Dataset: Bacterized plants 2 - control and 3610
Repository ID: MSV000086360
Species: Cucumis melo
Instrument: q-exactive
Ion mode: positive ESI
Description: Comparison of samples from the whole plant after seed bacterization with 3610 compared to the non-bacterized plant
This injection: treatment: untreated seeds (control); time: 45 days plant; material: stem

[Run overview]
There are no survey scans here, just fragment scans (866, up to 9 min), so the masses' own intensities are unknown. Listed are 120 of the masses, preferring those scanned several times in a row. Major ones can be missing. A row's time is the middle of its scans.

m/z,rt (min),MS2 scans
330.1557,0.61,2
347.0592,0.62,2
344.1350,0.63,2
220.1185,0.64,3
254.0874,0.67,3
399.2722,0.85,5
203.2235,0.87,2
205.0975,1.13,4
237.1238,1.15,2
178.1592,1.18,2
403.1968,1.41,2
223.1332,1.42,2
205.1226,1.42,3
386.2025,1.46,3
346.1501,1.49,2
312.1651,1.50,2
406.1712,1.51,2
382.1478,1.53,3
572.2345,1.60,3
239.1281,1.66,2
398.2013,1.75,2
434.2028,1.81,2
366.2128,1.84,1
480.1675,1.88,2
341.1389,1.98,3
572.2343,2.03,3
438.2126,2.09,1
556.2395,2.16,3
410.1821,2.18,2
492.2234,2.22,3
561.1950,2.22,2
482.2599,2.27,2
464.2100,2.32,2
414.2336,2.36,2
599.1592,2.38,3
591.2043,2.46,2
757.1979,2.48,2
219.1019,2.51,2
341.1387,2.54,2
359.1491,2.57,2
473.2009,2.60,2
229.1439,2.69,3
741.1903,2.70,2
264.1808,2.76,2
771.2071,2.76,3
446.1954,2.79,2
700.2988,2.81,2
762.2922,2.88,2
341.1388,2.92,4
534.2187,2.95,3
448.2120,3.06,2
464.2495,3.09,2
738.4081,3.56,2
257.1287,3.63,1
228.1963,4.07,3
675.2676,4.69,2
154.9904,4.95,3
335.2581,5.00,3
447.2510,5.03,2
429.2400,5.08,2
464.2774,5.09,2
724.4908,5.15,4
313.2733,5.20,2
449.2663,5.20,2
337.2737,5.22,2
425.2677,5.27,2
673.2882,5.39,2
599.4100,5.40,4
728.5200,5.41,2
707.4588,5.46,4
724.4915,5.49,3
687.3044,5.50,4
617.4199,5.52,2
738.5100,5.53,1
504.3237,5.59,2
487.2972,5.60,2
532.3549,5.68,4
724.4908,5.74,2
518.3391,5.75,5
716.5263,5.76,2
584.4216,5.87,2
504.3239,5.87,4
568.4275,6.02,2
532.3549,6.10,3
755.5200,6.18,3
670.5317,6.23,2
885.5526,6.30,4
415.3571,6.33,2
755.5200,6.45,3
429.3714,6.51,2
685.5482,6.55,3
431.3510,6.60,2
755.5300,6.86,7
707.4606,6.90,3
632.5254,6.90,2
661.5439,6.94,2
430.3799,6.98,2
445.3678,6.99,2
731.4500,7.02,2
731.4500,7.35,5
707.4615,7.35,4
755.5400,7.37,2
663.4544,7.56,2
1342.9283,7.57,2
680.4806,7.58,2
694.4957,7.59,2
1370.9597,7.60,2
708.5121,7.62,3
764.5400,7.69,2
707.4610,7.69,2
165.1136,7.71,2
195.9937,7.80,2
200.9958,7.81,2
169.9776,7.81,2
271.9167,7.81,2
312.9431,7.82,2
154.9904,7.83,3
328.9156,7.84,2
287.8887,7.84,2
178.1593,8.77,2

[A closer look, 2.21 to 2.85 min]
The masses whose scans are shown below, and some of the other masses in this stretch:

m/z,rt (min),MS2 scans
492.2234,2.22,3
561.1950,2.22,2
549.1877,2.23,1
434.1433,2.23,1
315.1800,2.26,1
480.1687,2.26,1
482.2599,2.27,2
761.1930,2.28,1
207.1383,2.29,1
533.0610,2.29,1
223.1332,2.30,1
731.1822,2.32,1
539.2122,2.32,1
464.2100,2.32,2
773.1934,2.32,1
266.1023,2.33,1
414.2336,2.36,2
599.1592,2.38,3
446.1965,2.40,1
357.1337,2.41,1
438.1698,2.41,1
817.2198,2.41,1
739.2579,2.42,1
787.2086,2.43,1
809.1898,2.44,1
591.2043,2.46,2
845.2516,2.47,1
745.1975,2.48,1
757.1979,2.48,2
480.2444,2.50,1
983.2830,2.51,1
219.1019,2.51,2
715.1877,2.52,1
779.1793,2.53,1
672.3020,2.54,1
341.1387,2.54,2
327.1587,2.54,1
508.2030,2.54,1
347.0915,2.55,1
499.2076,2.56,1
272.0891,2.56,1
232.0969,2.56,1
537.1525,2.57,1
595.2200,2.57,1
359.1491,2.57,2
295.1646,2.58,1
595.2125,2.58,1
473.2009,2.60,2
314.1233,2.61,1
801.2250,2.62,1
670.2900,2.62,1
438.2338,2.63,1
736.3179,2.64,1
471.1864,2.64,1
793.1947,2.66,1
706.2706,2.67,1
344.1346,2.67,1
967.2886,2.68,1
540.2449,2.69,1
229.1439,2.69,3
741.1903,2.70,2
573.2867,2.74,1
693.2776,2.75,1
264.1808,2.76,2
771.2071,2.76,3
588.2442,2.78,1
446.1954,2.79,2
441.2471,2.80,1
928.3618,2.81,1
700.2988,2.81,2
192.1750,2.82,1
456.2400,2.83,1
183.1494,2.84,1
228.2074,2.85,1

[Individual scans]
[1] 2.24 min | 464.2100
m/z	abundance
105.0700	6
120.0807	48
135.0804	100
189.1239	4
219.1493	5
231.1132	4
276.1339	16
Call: Ion formula C18H35NNaO11+; adduct and structure open. Another ion of the same compound would help confirm this.
Peaks:
  105.0700 C8H9+
  120.0807 C8H10N+
  135.0804 C9H11O+

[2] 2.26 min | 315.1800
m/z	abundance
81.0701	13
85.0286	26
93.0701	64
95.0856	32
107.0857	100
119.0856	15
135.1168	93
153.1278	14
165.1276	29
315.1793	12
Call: Ion formula C16H27O6+; adduct and structure open.
Peaks:
  81.0701 C6H9+
  85.0286 C4H5O2+
  93.0701 C7H9+
  95.0856 C7H11+
  107.0857 C8H11+
  119.0856 C9H11+
  135.1168 C10H15+
  153.1278 C10H17O+
  165.1276 C11H17O+
  315.1793 precursor

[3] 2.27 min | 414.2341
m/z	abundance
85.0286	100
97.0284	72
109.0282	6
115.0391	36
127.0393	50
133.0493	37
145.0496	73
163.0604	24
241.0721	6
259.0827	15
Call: Likely formula C17H32O10 ([M+NH4]+, ion C17H36NO10+). Likely class: Fatty Acyls.
Peaks:
  85.0286 C4H5O2+
  97.0284 C5H5O2+
  109.0282 C6H5O2+
  115.0391 C5H7O3+
  127.0393 C6H7O3+
  133.0493 C5H9O4+
  145.0496 C6H9O4+
  163.0604 C6H11O5+
Structure candidates for C17H32O10 [M+NH4]+, most likely first:
  hexyl 6-O-pentopyranosylhexopyranoside, CCCCCCOC1OC(COC2OCC(O)C(O)C2O)C(O)C(O)C1O 42%
  1-Hexanol arabinosylglucoside, CCCCCCOC1OC(COC2OC(CO)C(O)C2O)C(O)C(O)C1O 9%
  none of these 49%

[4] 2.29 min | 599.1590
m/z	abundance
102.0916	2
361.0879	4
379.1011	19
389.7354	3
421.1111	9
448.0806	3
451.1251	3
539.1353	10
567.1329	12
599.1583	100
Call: Likely formula C24H32O16 ([M+Na]+, ion C24H32NaO16+).
Peaks:
  421.1111 C18H22NaO10+
  448.0806 C15H21NaO14+•
  451.1251 C21H23O11+
  539.1353 C22H28NaO14+ (C2H4O2 lost)
  567.1329 C23H28NaO15+ (CH4O lost)
  599.1583 precursor

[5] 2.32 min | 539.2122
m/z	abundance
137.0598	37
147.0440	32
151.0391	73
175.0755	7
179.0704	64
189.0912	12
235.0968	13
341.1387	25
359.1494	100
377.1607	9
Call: Likely formula C26H34O12 ([M+H]+, ion C26H35O12+). Likely class: Lignan glycosides.
Peaks:
  137.0598 C8H9O2+
  147.0440 C9H7O2+
  151.0391 C8H7O3+
  175.0755 C11H11O2+
  179.0704 C10H11O3+
  189.0912 C12H13O2+
  235.0968 C13H15O4+
  341.1387 C20H21O5+
  359.1494 C20H23O6+
  377.1607 C20H25O7+

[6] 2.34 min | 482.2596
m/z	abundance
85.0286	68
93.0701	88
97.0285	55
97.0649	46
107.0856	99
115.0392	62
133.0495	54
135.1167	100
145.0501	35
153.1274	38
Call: Likely formula C21H36O11 ([M+NH4]+, ion C21H40NO11+). Likely class: Prenol lipids.
Peaks:
  85.0286 C4H5O2+
  93.0701 C7H9+
  97.0285 C5H5O2+
  97.0649 C6H9O+
  107.0856 C8H11+
  115.0392 C5H7O3+
  133.0495 C5H9O4+
  135.1167 C10H15+
  145.0501 C6H9O4+
  153.1274 C10H17O+

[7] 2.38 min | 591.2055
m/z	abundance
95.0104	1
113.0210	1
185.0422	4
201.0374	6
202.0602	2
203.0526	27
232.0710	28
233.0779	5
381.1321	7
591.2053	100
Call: Likely formula C27H36O13 ([M+Na]+, ion C27H36NaO13+).
Peaks:
  95.0104 C3H4NaO2+
  113.0210 C3H6NaO3+
  185.0422 C6H10NaO5+
  201.0374 C6H10NaO6+
  203.0526 C6H12NaO6+
  232.0710 C11H13NaO4+•
  233.0779 C11H14NaO4+
  381.1321 C20H22NaO6+
  591.2053 precursor
Structure candidates for C27H36O13 [M+Na]+, most likely first:
  Guaiacylglycerol beta-sinapyl ether 7-O-glucoside, COc1cc(C(OC2OC(CO)C(O)C(O)C2O)C(CO)Oc2c(OC)cc(C=CCO)cc2OC)ccc1O 46%
  COc1cc(C=CCO)ccc1OC(CO)C(OC1OC(CO)C(O)C(O)C1O)c1cc(OC)c(O)c(OC)c1 13%
  Citrusin B, COc1cc(C(O)C(CO)Oc2c(OC)cc(C=CCO)cc2OC)ccc1OC1OC(CO)C(O)C(O)C1O 6%
  none of these 35%

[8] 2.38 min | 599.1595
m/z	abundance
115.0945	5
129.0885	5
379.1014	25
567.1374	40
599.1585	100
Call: Ion formula C24H32NaO16+; adduct and structure open. This scan alone may not settle the call.

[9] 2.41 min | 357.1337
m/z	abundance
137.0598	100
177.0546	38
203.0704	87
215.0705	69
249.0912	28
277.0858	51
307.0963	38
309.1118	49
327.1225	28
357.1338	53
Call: Ion formula C20H21O6+; adduct and structure open.
Peaks:
  137.0598 C8H9O2+
  177.0546 C10H9O3+
  203.0704 C12H11O3+
  215.0705 C13H11O3+
  249.0912 C17H13O2+
  277.0858 C18H13O3+
  307.0963 C19H15O4+
  309.1118 C19H17O4+ (CH4O2 lost)
  327.1225 C19H19O5+ (CH2O lost)
  357.1338 precursor

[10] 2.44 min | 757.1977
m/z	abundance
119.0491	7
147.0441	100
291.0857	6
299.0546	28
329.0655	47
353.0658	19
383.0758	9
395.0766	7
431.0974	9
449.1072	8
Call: Isoorientin 2''-[p-coumaroyl-(->6)-glucoside], O=C(C=Cc1ccc(O)cc1)OCC1OC(OC2C(c3c(O)cc4oc(-c5ccc(O)c(O)c5)cc(=O)c4c3O)OC(CO)C(O)C2O)C(O)C(O)C1O or a close isomer (C36H36O18, [M+H]+). Likely class: Flavonoids.
Peaks:
  119.0491 C8H7O+
  147.0441 C9H7O2+
  291.0857 C15H15O6+
  299.0546 C16H11O6+
  329.0655 C17H13O7+
  353.0658 C19H13O7+
  383.0758 C20H15O8+
  395.0766 C21H15O8+
  431.0974 C21H19O10+
  449.1072 C21H21O11+
Structure candidates for C36H36O18 [M+H]+, most likely first:
  Isoorientin 2''-[p-coumaroyl-(->6)-glucoside], O=C(C=Cc1ccc(O)cc1)OCC1OC(OC2C(c3c(O)cc4oc(-c5ccc(O)c(O)c5)cc(=O)c4c3O)OC(CO)C(O)C2O)C(O)C(O)C1O 10%
  O=C(C=Cc1ccc(O)cc1)OCC1OC(Oc2cc3oc(-c4ccc(O)c(O)c4)cc(=O)c3c(O)c2C2OC(CO)C(O)C(O)C2O)C(O)C(O)C1O (in silico) 7%
  none of these 83%

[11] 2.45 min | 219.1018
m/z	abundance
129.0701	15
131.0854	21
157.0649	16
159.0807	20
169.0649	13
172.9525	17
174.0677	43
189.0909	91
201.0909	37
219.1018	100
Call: Ion formula C13H15O3+; adduct and structure open.
Peaks:
  129.0701 C10H9+ (C3H6O3 lost)
  131.0854 C10H11+ (C3H4O3 lost)
  157.0649 C11H9O+ (C2H6O2 lost)
  159.0807 C11H11O+ (C2H4O2 lost)
  169.0649 C12H9O+
  174.0677 C11H10O2+•
  189.0909 C12H13O2+ (CH2O lost)
  201.0909 C13H13O2+ (H2O lost)
  219.1018 precursor

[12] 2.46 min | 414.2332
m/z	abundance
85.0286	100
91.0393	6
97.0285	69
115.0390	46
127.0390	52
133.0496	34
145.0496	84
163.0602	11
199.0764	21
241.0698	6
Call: Likely formula C17H32O10 ([M+NH4]+, ion C17H36NO10+).
Peaks:
  85.0286 C4H5O2+
  91.0393 C3H7O3+
  97.0285 C5H5O2+
  115.0390 C5H7O3+
  127.0390 C6H7O3+
  133.0496 C5H9O4+
  145.0496 C6H9O4+
  163.0602 C6H11O5+
  199.0764 C13H11O2+
Structure candidates for C17H32O10 [M+NH4]+, most likely first:
  hexyl 6-O-pentopyranosylhexopyranoside, CCCCCCOC1OC(COC2OCC(O)C(O)C2O)C(O)C(O)C1O 42%
  1-Hexanol arabinosylglucoside, CCCCCCOC1OC(COC2OC(CO)C(O)C2O)C(O)C(O)C1O 9%
  none of these 49%

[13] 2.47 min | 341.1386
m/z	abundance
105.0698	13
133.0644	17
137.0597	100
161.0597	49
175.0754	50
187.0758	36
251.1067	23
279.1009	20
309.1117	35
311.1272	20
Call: Ion formula C20H21O5+; adduct and structure open.
Peaks:
  105.0698 C8H9+
  133.0644 C9H9O+
  137.0597 C8H9O2+
  161.0597 C10H9O2+
  175.0754 C11H11O2+
  187.0758 C12H11O2+
  251.1067 C17H15O2+ (C3H6O3 lost)
  279.1009 C18H15O3+ (C2H6O2 lost)
  309.1117 C19H17O4+ (CH4O lost)
  311.1272 C19H19O4+ (CH2O lost)

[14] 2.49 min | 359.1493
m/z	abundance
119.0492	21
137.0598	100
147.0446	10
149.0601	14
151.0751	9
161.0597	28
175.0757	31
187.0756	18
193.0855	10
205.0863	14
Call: Ion formula C20H23O6+; adduct and structure open.
Peaks:
  119.0492 C8H7O+
  137.0598 C8H9O2+
  147.0446 C9H7O2+
  149.0601 C9H9O2+
  151.0751 C9H11O2+
  161.0597 C10H9O2+
  175.0757 C11H11O2+
  187.0756 C12H11O2+
  193.0855 C11H13O3+
  205.0863 C12H13O3+

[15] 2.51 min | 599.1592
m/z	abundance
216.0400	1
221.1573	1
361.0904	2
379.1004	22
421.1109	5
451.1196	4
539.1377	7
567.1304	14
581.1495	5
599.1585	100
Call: Likely formula C24H32O16 ([M+Na]+, ion C24H32NaO16+).
Peaks:
  379.1004 C16H20NaO9+
  421.1109 C18H22NaO10+
  451.1196 C19H24NaO11+
  539.1377 C22H28NaO14+ (C2H4O2 lost)
  567.1304 C23H28NaO15+ (CH4O lost)
  581.1495 C24H30NaO15+ (H2O lost)
  599.1585 precursor

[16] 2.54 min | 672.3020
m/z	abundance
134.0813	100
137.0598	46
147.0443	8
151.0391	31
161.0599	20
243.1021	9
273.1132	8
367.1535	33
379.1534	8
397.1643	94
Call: Low-mass fragments fit 134.0813 C5H12NO3+. Candidate ion formulas, none certain: C35H46NO12+, score 0.43. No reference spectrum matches.

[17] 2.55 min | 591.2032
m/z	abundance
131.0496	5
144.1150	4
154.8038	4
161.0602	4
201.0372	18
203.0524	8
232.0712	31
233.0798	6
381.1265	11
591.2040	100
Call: Tentatively Guaiacylglycerol beta-sinapyl ether 7-O-glucoside, COc1cc(C(OC2OC(CO)C(O)C(O)C2O)C(CO)Oc2c(OC)cc(C=CCO)cc2OC)ccc1O or a related isomer (C27H36O13, [M+Na]+).
Peaks:
  131.0496 C9H7O+
  161.0602 C10H9O2+
  201.0372 C6H10NaO6+
  203.0524 C6H12NaO6+
  232.0712 C11H13NaO4+•
  591.2040 precursor

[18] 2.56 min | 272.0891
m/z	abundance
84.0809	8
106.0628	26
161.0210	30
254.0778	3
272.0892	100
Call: Likely formula C13H15NO4 ([M+Na]+, ion C13H15NNaO4+).
Peaks:
  84.0809 C5H10N+
  106.0628 C5H9NNa+
  161.0210 C7H6NaO3+
  254.0778 C13H13NNaO3+ (H2O lost)
  272.0892 precursor
Structure candidates for C13H15NO4 [M+Na]+, most likely first:
  1-(3-hydroxybenzoyl)piperidine-2-carboxylic acid, O=C(O)C1CCCCN1C(=O)c1cccc(O)c1 17%
  none of these 83%

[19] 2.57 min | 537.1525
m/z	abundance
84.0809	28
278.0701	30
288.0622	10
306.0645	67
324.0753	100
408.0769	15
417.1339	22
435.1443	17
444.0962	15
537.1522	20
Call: Low-mass fragments fit 84.0809 C5H10N+. Candidate ion formulas, none certain: C24H29N2O10S+, score 0.10. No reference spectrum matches.

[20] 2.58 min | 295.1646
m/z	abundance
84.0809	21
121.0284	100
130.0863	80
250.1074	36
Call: Losses from the precursor: C2H7N to 250.1074. Low-mass fragments fit 130.0863 C6H12NO2+, 84.0809 C5H10N+. Candidate ion formulas, none certain: C15H23N2O4+, score 0.41. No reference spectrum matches.

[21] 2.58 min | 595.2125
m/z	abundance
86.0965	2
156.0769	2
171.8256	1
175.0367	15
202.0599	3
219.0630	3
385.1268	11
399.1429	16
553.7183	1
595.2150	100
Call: Low-mass fragments fit 156.0769 C6H10N3O2+, 86.0965 C5H12N+. No formula scored well. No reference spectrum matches.

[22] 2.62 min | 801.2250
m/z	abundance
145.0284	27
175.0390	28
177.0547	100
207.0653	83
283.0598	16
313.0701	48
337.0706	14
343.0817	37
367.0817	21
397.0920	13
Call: Tentatively 6'''-O-Sinapoylsaponarin, COc1cc(C=CC(=O)OCC2OC(Oc3cc4oc(-c5ccc(O)cc5)cc(=O)c4c(O)c3C3OC(CO)C(O)C(O)C3O)C(O)C(O)C2O)cc(OC)c1O or a related isomer (C38H40O19, [M+H]+). Likely class: Flavonoids.
Peaks:
  145.0284 C9H5O2+
  175.0390 C10H7O3+
  177.0547 C10H9O3+
  207.0653 C11H11O4+
  283.0598 C16H11O5+
  313.0701 C17H13O6+
  337.0706 C19H13O6+
  343.0817 C18H15O7+
  367.0817 C20H15O7+
  397.0920 C21H17O8+
Structure candidates for C38H40O19 [M+H]+, most likely first:
  6'''-O-Sinapoylsaponarin, COc1cc(C=CC(=O)OCC2OC(Oc3cc4oc(-c5ccc(O)cc5)cc(=O)c4c(O)c3C3OC(CO)C(O)C(O)C3O)C(O)C(O)C2O)cc(OC)c1O 15%
  2''-O-(6-sinapoylglucosyl)isovitexin, COc1cc(C=CC(=O)OCC2OC(OC3C(c4c(O)cc5oc(-c6ccc(O)cc6)cc(=O)c5c4O)OC(CO)C(O)C3O)C(O)C(O)C2O)cc(OC)c1O 9%
  none of these 76%

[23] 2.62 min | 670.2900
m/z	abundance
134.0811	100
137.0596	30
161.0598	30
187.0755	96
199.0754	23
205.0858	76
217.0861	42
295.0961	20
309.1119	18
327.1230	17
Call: Candidate ion formulas, none certain: C32H48NO12S+, score 0.54. If C32H48NO12S+: assigned ions: 327.1230 C19H19O5+, 309.1119 C19H17O4+, 295.0961 C18H15O4+, 217.0861 C13H13O3+, 205.0858 C12H13O3+, 199.0754 C13H11O2+, 187.0755 C12H11O2+, 161.0598 C10H9O2+, 137.0596 C8H9O2+. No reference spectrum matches.

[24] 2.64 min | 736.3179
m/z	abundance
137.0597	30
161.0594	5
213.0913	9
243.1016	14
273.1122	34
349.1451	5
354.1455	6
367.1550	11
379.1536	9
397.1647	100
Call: Candidate ion formulas, none certain: C36H50NO15+, score 0.50. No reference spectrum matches.

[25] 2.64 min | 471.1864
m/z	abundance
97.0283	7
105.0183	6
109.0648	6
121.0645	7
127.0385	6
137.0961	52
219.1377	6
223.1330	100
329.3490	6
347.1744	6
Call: Best ion formula, uncertain: C22H31O11+.
Peaks:
  97.0283 C5H5O2+
  105.0183 C3H5O4+
  109.0648 C7H9O+
  121.0645 C8H9O+
  127.0385 C6H7O3+
  137.0961 C9H13O+
  219.1377 C14H19O2+
  223.1330 C13H19O3+

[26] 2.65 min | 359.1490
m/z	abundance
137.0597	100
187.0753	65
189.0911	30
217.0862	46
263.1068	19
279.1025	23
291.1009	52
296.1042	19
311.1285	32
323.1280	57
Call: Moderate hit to pinoresinol, COc1cc(C2OCC3C(c4ccc(O)c(OC)c4)OCC23)ccc1O; C20H22O6 as [M+H]+. The formula is firmer than the structure. Class: Lignans, neolignans and related compounds > Furanoid lignans.
Peaks:
  137.0597 C8H9O2+
  187.0753 C12H11O2+
  189.0911 C12H13O2+
  217.0862 C13H13O3+
  263.1068 C18H15O2+
  279.1025 C18H15O3+
  291.1009 C19H15O3+
  296.1042 C18H16O4+•
  311.1285 C19H19O4+ (CH4O2 lost)
  323.1280 C20H19O4+ (2 H2O lost)

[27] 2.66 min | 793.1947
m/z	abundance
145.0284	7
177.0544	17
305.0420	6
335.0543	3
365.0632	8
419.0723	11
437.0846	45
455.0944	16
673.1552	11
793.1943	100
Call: Likely formula C37H38O18 ([M+Na]+, ion C37H38NaO18+).
Peaks:
  145.0284 C9H5O2+
  177.0544 C10H9O3+
  305.0420 C16H10NaO5+
  365.0632 C18H14NaO7+
  437.0846 C21H18NaO9+
  455.0944 C21H20NaO10+
  793.1943 precursor
Structure candidates for C37H38O18 [M+Na]+, most likely first:
  2''-O-(6-feruloylglucosyl)isovitexin, COc1cc(C=CC(=O)OCC2OC(OC3C(c4c(O)cc5oc(-c6ccc(O)cc6)cc(=O)c5c4O)OC(CO)C(O)C3O)C(O)C(O)C2O)ccc1O 27%
  6'''-Feruloylsaponarin, COc1cc(C=CC(=O)OCC2OC(Oc3cc4oc(-c5ccc(O)cc5)cc(=O)c4c(O)c3C3OC(CO)C(O)C(O)C3O)C(O)C(O)C2O)ccc1O 12%
  none of these 61%

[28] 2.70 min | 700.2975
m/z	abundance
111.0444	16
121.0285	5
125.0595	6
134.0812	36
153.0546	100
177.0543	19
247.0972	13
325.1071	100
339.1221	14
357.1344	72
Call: Candidate ion formulas, none certain: C36H46NO13+, score 0.51. If C36H46NO13+: peaks explained: 357.1344 C20H21O6+, 339.1221 C20H19O5+, 325.1071 C19H17O5+, 247.0972 C14H15O4+, 177.0543 C10H9O3+, 153.0546 C8H9O3+, 125.0595 C7H9O2+, 121.0285 C7H5O2+, 111.0444 C6H7O2+. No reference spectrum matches.

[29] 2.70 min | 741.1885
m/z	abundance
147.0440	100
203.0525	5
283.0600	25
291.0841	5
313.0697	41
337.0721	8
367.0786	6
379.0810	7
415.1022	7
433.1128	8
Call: Formula only (level 4): C24H40N2O22S, [M+H]+.
Peaks:
  147.0440 C9H7O2+
  203.0525 C12H11OS+
  291.0841 C19H15OS+
  415.1022 C13H23N2O11S+

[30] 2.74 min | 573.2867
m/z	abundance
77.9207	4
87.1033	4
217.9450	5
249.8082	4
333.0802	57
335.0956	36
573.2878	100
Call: Likely formula C26H46O12 ([M+Na]+, ion C26H46NaO12+). This scan alone may not settle the call.
Peaks:
  333.0802 C11H18NaO10+
  335.0956 C11H20NaO10+
  573.2878 precursor

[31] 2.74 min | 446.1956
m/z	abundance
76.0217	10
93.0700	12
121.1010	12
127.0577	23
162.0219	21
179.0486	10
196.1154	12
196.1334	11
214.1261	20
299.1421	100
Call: Best ion formula, uncertain: C19H32N3O7S+.
Peaks:
  76.0217 C2H6NS+
  93.0700 C7H9+
  121.1010 C9H13+
  127.0577 C7H11S+
  162.0219 C5H8NO3S+
  196.1154 C11H18NS+
  196.1334 C11H18NO2+
  214.1261 C11H20NOS+
  299.1421 C14H23N2O3S+

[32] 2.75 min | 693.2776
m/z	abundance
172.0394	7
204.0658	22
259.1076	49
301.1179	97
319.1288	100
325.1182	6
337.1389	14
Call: Best ion formula, uncertain: C35H41N4O11+. Likely class: Tetrapyrroles and derivatives.
Peaks:
  172.0394 C10H6NO2+
  204.0658 C11H10NO3+
  259.1076 C14H15N2O3+
  301.1179 C16H17N2O4+
  319.1288 C16H19N2O5+
  325.1182 C18H17N2O4+
  337.1389 C16H21N2O6+

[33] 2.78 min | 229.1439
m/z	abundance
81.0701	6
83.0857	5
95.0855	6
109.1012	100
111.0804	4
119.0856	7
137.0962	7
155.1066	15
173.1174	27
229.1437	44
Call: Ion formula C12H21O4+; adduct and structure open.
Peaks:
  81.0701 C6H9+
  83.0857 C6H11+
  95.0855 C7H11+
  109.1012 C8H13+
  111.0804 C7H11O+
  119.0856 C9H11+
  137.0962 C9H13O+ (C3H8O3 lost)
  155.1066 C9H15O2+ (C3H6O2 lost)
  173.1174 C9H17O3+ (C3H4O lost)
  229.1437 precursor

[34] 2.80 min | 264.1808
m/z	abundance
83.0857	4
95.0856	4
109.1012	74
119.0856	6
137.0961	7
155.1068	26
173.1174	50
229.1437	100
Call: Tentatively the lipid MG 9:1;O (C12H22O5, [M+NH4]+).
Peaks:
  109.1012 C8H13+
  119.0856 C9H11+
  137.0961 C9H13O+
  155.1068 C9H15O2+
  173.1174 C9H17O3+ (C3H9NO2 lost)
  229.1437 C12H21O4+ (H2O + NH3 lost)

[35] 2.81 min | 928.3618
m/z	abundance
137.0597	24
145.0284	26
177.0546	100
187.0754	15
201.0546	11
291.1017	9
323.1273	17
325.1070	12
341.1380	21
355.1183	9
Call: Likely formula C46H54O19 ([M+NH4]+, ion C46H58NO19+).
Peaks:
  137.0597 C8H9O2+
  145.0284 C9H5O2+
  177.0546 C10H9O3+
  187.0754 C12H11O2+
  201.0546 C12H9O3+
  291.1017 C19H15O3+
  323.1273 C20H19O4+
  325.1070 C19H17O5+
  341.1380 C20H21O5+
  355.1183 C20H19O6+

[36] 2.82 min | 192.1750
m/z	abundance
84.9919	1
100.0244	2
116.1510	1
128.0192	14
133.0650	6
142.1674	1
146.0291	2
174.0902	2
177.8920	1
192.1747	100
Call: Best ion formula, uncertain: C13H22N+. Another ion of the same compound would help confirm this.

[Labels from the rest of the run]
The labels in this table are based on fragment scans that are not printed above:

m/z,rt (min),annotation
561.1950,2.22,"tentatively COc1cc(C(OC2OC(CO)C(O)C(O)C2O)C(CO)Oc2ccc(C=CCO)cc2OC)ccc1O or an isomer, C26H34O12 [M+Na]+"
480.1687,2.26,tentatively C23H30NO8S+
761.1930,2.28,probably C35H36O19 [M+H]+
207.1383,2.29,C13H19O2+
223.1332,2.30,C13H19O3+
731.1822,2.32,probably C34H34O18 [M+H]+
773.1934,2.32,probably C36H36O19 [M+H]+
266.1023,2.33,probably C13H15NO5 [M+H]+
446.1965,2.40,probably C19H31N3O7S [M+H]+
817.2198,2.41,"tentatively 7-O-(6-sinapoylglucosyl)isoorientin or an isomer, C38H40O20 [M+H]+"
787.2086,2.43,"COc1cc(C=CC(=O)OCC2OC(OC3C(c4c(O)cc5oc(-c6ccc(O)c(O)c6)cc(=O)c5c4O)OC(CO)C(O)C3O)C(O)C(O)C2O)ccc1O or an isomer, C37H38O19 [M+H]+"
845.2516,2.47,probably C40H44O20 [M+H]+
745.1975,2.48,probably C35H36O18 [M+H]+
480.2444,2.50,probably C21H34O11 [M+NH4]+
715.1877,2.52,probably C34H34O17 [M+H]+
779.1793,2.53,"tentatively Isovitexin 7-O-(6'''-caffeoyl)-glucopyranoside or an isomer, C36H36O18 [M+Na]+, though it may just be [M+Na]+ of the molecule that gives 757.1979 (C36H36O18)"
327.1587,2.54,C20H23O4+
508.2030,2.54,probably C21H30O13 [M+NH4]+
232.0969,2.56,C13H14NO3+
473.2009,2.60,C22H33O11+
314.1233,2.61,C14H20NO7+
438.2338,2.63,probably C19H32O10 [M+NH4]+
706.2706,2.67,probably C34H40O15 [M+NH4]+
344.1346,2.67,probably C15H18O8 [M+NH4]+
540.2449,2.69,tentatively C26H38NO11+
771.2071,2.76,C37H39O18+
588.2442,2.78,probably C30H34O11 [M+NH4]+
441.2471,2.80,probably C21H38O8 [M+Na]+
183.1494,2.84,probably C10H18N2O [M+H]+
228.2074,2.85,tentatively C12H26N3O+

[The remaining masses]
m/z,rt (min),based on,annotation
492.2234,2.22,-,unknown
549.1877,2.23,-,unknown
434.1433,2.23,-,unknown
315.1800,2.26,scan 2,C16H27O6+
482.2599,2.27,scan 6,probably C21H36O11 [M+NH4]+
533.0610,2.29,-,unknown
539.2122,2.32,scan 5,probably C26H34O12 [M+H]+
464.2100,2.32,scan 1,probably C18H35NNaO11+
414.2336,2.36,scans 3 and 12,probably C17H32O10 [M+NH4]+
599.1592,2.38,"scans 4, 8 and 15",probably C24H32O16 [M+Na]+
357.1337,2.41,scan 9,C20H21O6+
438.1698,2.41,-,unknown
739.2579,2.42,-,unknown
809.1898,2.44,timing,probably [M+Na]+ of the molecule that gives 787.2086 (C37H38O19)
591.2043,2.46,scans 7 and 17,"tentatively Guaiacylglycerol beta-sinapyl ether 7-O-glucoside or an isomer, C27H36O13 [M+Na]+"
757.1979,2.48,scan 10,"Isoorientin 2''-[p-coumaroyl-(->6)-glucoside] or an isomer, C36H36O18 [M+H]+"
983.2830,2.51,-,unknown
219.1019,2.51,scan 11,C13H15O3+
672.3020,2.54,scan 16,unknown
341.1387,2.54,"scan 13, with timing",probably [M+H-H2O]+ of the molecule that gives 359.1491 (tentatively pinoresinol or an isomer)
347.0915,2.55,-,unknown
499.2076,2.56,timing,probably [2M+H]+ of the molecule that gives 272.0891 (C13H15NO4)
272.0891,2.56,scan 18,probably C13H15NO4 [M+Na]+
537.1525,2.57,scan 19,unknown
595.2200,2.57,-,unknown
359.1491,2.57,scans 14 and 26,"tentatively pinoresinol or an isomer, C20H22O6 [M+H]+"
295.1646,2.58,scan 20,unknown
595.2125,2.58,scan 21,unknown
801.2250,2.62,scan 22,"tentatively 6'''-O-Sinapoylsaponarin or an isomer, C38H40O19 [M+H]+"
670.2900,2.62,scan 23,unknown
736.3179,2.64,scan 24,unknown
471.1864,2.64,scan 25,tentatively C22H31O11+
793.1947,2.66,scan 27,probably C37H38O18 [M+Na]+
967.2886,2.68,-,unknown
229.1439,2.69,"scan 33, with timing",probably [M+H-H2O]+ of the molecule that gives 264.1808 (tentatively MG 9:1;O)
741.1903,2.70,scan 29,probably C24H40N2O22S [M+H]+
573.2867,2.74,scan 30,probably C26H46O12 [M+Na]+
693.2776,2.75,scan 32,tentatively C35H41N4O11+
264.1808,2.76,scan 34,"tentatively MG 9:1;O, C12H22O5 [M+NH4]+"
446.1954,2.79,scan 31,tentatively C19H32N3O7S+
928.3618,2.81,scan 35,probably C46H54O19 [M+NH4]+
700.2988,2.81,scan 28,unknown
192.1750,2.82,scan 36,tentatively C13H22N+
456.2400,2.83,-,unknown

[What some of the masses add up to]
- At 2.43 min, 2 masses probably come from one molecule, COc1cc(C=CC(=O)OCC2OC(OC3C(c4c(O)cc5oc(-c6ccc(O)c(O)c6)cc(=O)c5c4O)OC(CO)C(O)C3O)C(O)C(O)C2O)ccc1O or an isomer (C37H38O19): 787.2086 [M+H]+ and 809.1898 [M+Na]+.
- At 2.56 min, 2 masses probably come from one molecule, C13H15NO4: 272.0891 [M+Na]+ and 499.2076 [2M+H]+.
- At 2.57 min, 2 masses probably come from one molecule, tentatively pinoresinol or an isomer (C20H22O6): 359.1491 [M+H]+ and 341.1387 [M+H-H2O]+.
- At 2.76 min, 2 masses probably come from one molecule, tentatively MG 9:1;O (C12H22O5): 264.1808 [M+NH4]+ and 229.1439 [M+H-H2O]+.